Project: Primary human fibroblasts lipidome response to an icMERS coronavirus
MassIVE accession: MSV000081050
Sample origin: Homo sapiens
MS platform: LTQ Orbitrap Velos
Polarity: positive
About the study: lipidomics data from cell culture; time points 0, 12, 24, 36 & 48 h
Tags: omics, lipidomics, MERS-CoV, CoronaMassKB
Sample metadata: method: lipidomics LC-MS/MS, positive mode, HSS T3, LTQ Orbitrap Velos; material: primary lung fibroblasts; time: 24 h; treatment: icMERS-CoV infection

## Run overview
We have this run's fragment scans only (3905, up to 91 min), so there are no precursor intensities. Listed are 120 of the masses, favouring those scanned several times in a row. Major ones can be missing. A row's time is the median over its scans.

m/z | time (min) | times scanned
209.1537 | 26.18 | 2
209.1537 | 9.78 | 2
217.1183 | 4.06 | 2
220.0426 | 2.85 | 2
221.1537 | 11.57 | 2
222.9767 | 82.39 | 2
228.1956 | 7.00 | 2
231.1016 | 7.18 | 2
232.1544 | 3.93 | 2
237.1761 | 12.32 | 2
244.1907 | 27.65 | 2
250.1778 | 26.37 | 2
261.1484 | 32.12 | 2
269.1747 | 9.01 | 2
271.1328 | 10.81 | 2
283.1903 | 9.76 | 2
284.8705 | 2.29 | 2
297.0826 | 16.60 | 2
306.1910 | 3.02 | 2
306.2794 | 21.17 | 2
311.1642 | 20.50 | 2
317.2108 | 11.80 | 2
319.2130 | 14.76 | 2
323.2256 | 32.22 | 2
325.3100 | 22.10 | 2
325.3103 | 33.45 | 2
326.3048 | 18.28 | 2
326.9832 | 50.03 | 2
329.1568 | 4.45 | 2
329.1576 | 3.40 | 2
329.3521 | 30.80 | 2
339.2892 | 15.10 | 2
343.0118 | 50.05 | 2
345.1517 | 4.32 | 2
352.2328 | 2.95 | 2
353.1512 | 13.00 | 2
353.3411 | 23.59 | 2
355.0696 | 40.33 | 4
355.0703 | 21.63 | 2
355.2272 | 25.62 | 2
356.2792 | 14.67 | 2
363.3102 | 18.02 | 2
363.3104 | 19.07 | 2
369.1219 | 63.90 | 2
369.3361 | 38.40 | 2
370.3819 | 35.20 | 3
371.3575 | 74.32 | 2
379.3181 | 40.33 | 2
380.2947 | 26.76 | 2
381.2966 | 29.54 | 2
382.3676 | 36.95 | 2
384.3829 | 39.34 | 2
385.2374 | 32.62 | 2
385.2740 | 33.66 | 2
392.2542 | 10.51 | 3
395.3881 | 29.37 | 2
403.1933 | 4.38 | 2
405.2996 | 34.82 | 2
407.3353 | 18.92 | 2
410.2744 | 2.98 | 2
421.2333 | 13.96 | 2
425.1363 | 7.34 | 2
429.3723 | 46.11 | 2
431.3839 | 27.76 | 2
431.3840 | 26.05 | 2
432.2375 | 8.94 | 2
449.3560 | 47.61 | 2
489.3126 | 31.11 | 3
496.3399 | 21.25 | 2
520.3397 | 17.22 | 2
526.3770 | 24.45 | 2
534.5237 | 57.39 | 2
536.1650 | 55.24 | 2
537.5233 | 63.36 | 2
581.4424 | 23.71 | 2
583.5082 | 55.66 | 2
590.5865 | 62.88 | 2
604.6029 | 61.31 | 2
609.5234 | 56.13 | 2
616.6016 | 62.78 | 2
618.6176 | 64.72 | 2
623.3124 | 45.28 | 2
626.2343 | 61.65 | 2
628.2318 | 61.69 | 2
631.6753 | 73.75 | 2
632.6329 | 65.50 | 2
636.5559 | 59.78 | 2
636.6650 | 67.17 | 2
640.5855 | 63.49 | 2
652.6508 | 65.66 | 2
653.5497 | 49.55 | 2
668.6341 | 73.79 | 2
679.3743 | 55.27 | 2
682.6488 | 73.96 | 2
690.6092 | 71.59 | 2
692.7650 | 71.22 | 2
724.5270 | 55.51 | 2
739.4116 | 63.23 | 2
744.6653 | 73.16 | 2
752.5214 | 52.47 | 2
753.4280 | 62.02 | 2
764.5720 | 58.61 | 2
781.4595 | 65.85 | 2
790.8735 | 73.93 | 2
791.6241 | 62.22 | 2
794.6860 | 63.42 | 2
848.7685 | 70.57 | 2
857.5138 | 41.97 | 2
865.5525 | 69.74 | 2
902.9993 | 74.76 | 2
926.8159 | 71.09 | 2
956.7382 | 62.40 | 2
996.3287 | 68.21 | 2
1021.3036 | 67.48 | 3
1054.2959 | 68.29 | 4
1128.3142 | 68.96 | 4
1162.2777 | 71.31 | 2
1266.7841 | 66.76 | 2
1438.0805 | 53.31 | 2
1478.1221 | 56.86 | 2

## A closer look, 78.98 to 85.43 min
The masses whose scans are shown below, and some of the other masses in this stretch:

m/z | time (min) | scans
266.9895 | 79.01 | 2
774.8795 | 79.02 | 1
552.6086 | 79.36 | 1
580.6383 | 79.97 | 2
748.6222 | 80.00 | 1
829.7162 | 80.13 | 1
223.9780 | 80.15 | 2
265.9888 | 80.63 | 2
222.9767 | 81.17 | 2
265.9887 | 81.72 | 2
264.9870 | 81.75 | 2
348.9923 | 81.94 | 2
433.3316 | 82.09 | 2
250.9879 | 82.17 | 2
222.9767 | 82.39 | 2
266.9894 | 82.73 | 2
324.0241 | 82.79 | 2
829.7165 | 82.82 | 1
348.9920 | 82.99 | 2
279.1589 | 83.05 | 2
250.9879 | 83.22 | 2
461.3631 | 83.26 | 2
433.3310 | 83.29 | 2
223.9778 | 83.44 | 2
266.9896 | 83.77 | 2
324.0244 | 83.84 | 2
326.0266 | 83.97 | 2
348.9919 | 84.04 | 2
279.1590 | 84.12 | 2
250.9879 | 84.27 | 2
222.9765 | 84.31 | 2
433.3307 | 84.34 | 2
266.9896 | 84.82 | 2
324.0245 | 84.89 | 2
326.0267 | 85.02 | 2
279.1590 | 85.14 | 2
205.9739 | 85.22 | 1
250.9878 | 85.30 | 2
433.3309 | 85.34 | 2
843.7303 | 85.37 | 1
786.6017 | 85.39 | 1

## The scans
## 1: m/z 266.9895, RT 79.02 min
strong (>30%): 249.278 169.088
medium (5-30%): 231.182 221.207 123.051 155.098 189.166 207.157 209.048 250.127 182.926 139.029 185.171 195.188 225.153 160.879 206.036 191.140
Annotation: Reads as inorganic or metal-containing ion. This scan alone may not settle the call.

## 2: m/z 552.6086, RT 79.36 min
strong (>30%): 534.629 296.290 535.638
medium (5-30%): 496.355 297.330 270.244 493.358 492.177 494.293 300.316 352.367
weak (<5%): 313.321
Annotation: Best ion formula, uncertain: C37H78NO+. This scan alone may not settle the call.

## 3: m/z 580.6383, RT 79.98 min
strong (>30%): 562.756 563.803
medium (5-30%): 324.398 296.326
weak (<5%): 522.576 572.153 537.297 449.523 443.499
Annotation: Reads as inorganic or metal-containing ion.

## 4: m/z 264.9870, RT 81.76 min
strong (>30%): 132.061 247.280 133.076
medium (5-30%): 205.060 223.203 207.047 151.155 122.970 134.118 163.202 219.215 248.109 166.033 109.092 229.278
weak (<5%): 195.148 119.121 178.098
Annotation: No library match. No confident formula.

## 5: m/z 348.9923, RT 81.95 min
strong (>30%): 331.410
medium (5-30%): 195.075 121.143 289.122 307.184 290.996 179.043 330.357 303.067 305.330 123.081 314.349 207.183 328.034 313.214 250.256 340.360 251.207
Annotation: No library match. No confident formula. By mass alone: 123.081 C8H11O+.

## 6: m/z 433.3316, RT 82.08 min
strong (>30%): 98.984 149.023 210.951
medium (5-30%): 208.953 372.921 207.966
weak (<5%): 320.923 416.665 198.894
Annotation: Best ion formula, uncertain: C27H45O4+. Some main peaks are unassigned, so the spectrum may be mixed.

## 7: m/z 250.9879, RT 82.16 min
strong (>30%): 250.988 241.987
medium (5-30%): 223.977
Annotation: Reads as inorganic or metal-containing ion.

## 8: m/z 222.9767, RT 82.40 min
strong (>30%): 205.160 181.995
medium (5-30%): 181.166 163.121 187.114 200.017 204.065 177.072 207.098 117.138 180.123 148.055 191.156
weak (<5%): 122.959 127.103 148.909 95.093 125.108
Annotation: Reads as inorganic or metal-containing ion. This scan alone may not settle the call.

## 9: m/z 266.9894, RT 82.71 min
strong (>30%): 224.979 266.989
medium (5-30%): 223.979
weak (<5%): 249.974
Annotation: Reads as inorganic or metal-containing ion.

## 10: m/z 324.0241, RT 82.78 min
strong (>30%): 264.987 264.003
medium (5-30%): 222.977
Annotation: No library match. Ranked ion formulas (unconfirmed): C8H16KNO8P+ 0.10. Precursor loses C2H4O2 to 264.003.

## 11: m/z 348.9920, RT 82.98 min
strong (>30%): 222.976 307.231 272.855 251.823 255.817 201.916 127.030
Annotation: Reads as inorganic or metal-containing ion.

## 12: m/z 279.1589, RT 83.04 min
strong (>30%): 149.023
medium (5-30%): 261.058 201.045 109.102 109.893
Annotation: Likely formula C16H22O4 ([M+H]+, ion C16H23O4+). Class: Benzene and substituted derivatives.
Peaks: 109.102 C8H13+; 149.023 C8H5O3+

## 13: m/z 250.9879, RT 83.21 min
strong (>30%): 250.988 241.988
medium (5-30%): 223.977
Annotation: Reads as inorganic or metal-containing ion.

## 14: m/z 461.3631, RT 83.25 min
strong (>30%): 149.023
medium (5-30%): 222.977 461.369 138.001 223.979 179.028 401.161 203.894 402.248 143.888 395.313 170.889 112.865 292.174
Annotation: Best ion formula, uncertain: C29H49O4+. This scan alone may not settle the call.
Ranked candidates for C29H48O4 [M+H]+: 1-O-decyl 2-O-undecyl benzene-1,2-dicarboxylate, CCCCCCCCCCCOC(=O)c1ccccc1C(=O)OCCCCCCCCCC (11%); not listed (89%)
Peaks: 149.023 C8H5O3+

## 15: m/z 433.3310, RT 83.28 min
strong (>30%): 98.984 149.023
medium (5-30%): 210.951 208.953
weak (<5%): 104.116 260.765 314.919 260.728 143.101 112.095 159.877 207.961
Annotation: Best ion formula, uncertain: C27H45O4+. This scan alone may not settle the call. Some main peaks are unassigned, so the spectrum may be mixed.

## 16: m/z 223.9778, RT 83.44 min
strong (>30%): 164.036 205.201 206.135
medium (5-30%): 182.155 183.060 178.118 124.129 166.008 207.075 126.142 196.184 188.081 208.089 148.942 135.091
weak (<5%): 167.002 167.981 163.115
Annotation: Reads as inorganic or metal-containing ion. This scan alone may not settle the call.

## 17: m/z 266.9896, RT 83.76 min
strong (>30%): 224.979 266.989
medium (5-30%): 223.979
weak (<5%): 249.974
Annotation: Reads as inorganic or metal-containing ion.

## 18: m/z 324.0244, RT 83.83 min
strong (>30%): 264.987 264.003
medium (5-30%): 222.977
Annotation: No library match. Ranked ion formulas (unconfirmed): C8H16KNO8P+ 0.15. Precursor loses C2H4O2 to 264.003.

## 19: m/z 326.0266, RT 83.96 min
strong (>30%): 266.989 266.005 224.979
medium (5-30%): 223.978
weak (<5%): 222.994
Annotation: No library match. Ranked ion formulas (unconfirmed): C14H7F3NO5+ 0.30. Precursor loses C2H4O2 to 266.005.

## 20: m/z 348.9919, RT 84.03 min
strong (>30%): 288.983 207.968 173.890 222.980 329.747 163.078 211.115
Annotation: Reads as inorganic or metal-containing ion.

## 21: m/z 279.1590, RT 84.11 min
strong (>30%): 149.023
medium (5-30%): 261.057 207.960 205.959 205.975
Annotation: Likely formula C16H22O4 ([M+H]+, ion C16H23O4+). Class: Benzene and substituted derivatives.
Peaks: 149.023 C8H5O3+

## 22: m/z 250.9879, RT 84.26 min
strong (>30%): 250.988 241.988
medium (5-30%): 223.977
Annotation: Reads as inorganic or metal-containing ion.

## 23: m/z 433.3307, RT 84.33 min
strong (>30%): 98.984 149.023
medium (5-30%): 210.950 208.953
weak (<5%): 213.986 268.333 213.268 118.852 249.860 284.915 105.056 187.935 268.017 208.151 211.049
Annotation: Best ion formula, uncertain: C27H45O4+. This scan alone may not settle the call. Some main peaks are unassigned, so the spectrum may be mixed.

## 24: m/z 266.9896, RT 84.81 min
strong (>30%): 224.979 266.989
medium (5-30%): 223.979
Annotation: Reads as inorganic or metal-containing ion.

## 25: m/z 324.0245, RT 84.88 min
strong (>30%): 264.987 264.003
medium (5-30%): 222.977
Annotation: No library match. Ranked ion formulas (unconfirmed): C8H16KNO8P+ 0.55. If right, neutral C8H16NO8P, [M+K]+. Assuming C8H16KNO8P+: peaks explained: 264.987 C6H11KO7P+, 264.003 C6H12KNO6P+, 222.977 C4H9KO6P+. Precursor loses C2H4O2 to 264.003.

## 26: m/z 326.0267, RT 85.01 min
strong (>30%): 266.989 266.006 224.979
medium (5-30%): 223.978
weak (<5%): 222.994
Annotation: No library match. Ranked ion formulas (unconfirmed): C14H7F3NO5+ 0.31. Precursor loses C2H4O2 to 266.006.

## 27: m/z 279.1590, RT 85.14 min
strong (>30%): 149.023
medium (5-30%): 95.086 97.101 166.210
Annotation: Likely formula C16H22O4 ([M+H]+, ion C16H23O4+). Class: Benzene and substituted derivatives.
Peaks: 95.086 C7H11+; 97.101 C7H13+; 149.023 C8H5O3+

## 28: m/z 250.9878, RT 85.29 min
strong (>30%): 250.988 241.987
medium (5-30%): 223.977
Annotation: Reads as inorganic or metal-containing ion.

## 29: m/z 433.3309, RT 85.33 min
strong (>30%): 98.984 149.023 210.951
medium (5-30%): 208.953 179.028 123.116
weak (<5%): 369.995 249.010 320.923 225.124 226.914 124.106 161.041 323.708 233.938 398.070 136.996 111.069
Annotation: Best ion formula, uncertain: C27H45O4+. This scan alone may not settle the call. Some main peaks are unassigned, so the spectrum may be mixed.

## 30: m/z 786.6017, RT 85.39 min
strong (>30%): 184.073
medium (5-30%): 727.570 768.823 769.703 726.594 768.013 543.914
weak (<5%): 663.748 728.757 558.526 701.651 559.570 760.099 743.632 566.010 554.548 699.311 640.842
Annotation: Fragments are those of a phosphatidylcholine. Mass fits PC 36:2, C44H84NO8P, as [M+H]+.
Peaks: 184.073 C5H15NO4P+; 558.526 C37H68NO2+

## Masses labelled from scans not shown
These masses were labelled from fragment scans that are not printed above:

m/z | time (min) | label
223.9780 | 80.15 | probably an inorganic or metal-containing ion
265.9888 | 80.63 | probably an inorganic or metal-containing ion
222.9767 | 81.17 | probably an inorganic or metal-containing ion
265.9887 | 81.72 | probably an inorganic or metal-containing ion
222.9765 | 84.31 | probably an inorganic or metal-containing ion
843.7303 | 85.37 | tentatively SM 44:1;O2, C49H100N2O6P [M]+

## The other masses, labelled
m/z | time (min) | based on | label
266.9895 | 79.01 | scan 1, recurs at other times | probably an inorganic or metal-containing ion (perhaps background, or a peak's tail)
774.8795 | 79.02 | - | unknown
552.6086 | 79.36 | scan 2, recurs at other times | tentatively C37H78NO+ (perhaps background, or a peak's tail)
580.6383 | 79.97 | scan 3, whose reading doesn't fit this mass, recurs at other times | unknown (perhaps background, or a peak's tail)
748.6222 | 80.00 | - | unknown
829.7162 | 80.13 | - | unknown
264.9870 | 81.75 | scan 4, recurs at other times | unknown (perhaps background, or a peak's tail)
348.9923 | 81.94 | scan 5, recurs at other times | unknown (perhaps background, or a peak's tail)
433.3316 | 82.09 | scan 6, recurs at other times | tentatively C27H45O4+ (the spectrum may be mixed) (perhaps background, or a peak's tail)
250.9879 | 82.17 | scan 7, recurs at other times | probably an inorganic or metal-containing ion (perhaps background, or a peak's tail)
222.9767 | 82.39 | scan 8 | probably an inorganic or metal-containing ion
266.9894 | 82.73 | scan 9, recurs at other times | probably an inorganic or metal-containing ion (perhaps background, or a peak's tail)
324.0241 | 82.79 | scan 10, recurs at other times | unknown (perhaps background, or a peak's tail)
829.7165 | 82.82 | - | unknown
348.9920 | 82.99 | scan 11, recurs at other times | probably an inorganic or metal-containing ion (perhaps background, or a peak's tail)
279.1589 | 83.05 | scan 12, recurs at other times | probably C16H22O4 [M+H]+ (perhaps background, or a peak's tail)
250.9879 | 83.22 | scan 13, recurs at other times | probably an inorganic or metal-containing ion (perhaps background, or a peak's tail)
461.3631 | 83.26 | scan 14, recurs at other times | tentatively C29H49O4+ (perhaps background, or a peak's tail)
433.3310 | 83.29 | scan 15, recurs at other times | tentatively C27H45O4+ (the spectrum may be mixed) (perhaps background, or a peak's tail)
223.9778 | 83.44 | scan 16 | probably an inorganic or metal-containing ion
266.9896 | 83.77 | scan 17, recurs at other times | probably an inorganic or metal-containing ion (perhaps background, or a peak's tail)
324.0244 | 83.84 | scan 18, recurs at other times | unknown (perhaps background, or a peak's tail)
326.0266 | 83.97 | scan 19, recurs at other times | unknown (perhaps background, or a peak's tail)
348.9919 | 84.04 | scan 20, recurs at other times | probably an inorganic or metal-containing ion (perhaps background, or a peak's tail)
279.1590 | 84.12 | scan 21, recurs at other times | probably C16H22O4 [M+H]+ (perhaps background, or a peak's tail)
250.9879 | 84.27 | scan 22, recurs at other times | probably an inorganic or metal-containing ion (perhaps background, or a peak's tail)
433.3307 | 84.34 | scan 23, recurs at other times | tentatively C27H45O4+ (the spectrum may be mixed) (perhaps background, or a peak's tail)
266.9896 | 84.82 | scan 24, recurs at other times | probably an inorganic or metal-containing ion (perhaps background, or a peak's tail)
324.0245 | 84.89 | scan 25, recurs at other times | unknown (perhaps background, or a peak's tail)
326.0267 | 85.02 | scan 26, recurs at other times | unknown (perhaps background, or a peak's tail)
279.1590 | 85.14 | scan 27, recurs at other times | probably C16H22O4 [M+H]+ (perhaps background, or a peak's tail)
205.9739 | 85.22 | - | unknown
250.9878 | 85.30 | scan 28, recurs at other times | probably an inorganic or metal-containing ion (perhaps background, or a peak's tail)
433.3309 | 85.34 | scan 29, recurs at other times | tentatively C27H45O4+ (the spectrum may be mixed) (perhaps background, or a peak's tail)
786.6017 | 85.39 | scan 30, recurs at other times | PC 36:2, C44H84NO8P [M+H]+ (perhaps background, or a peak's tail)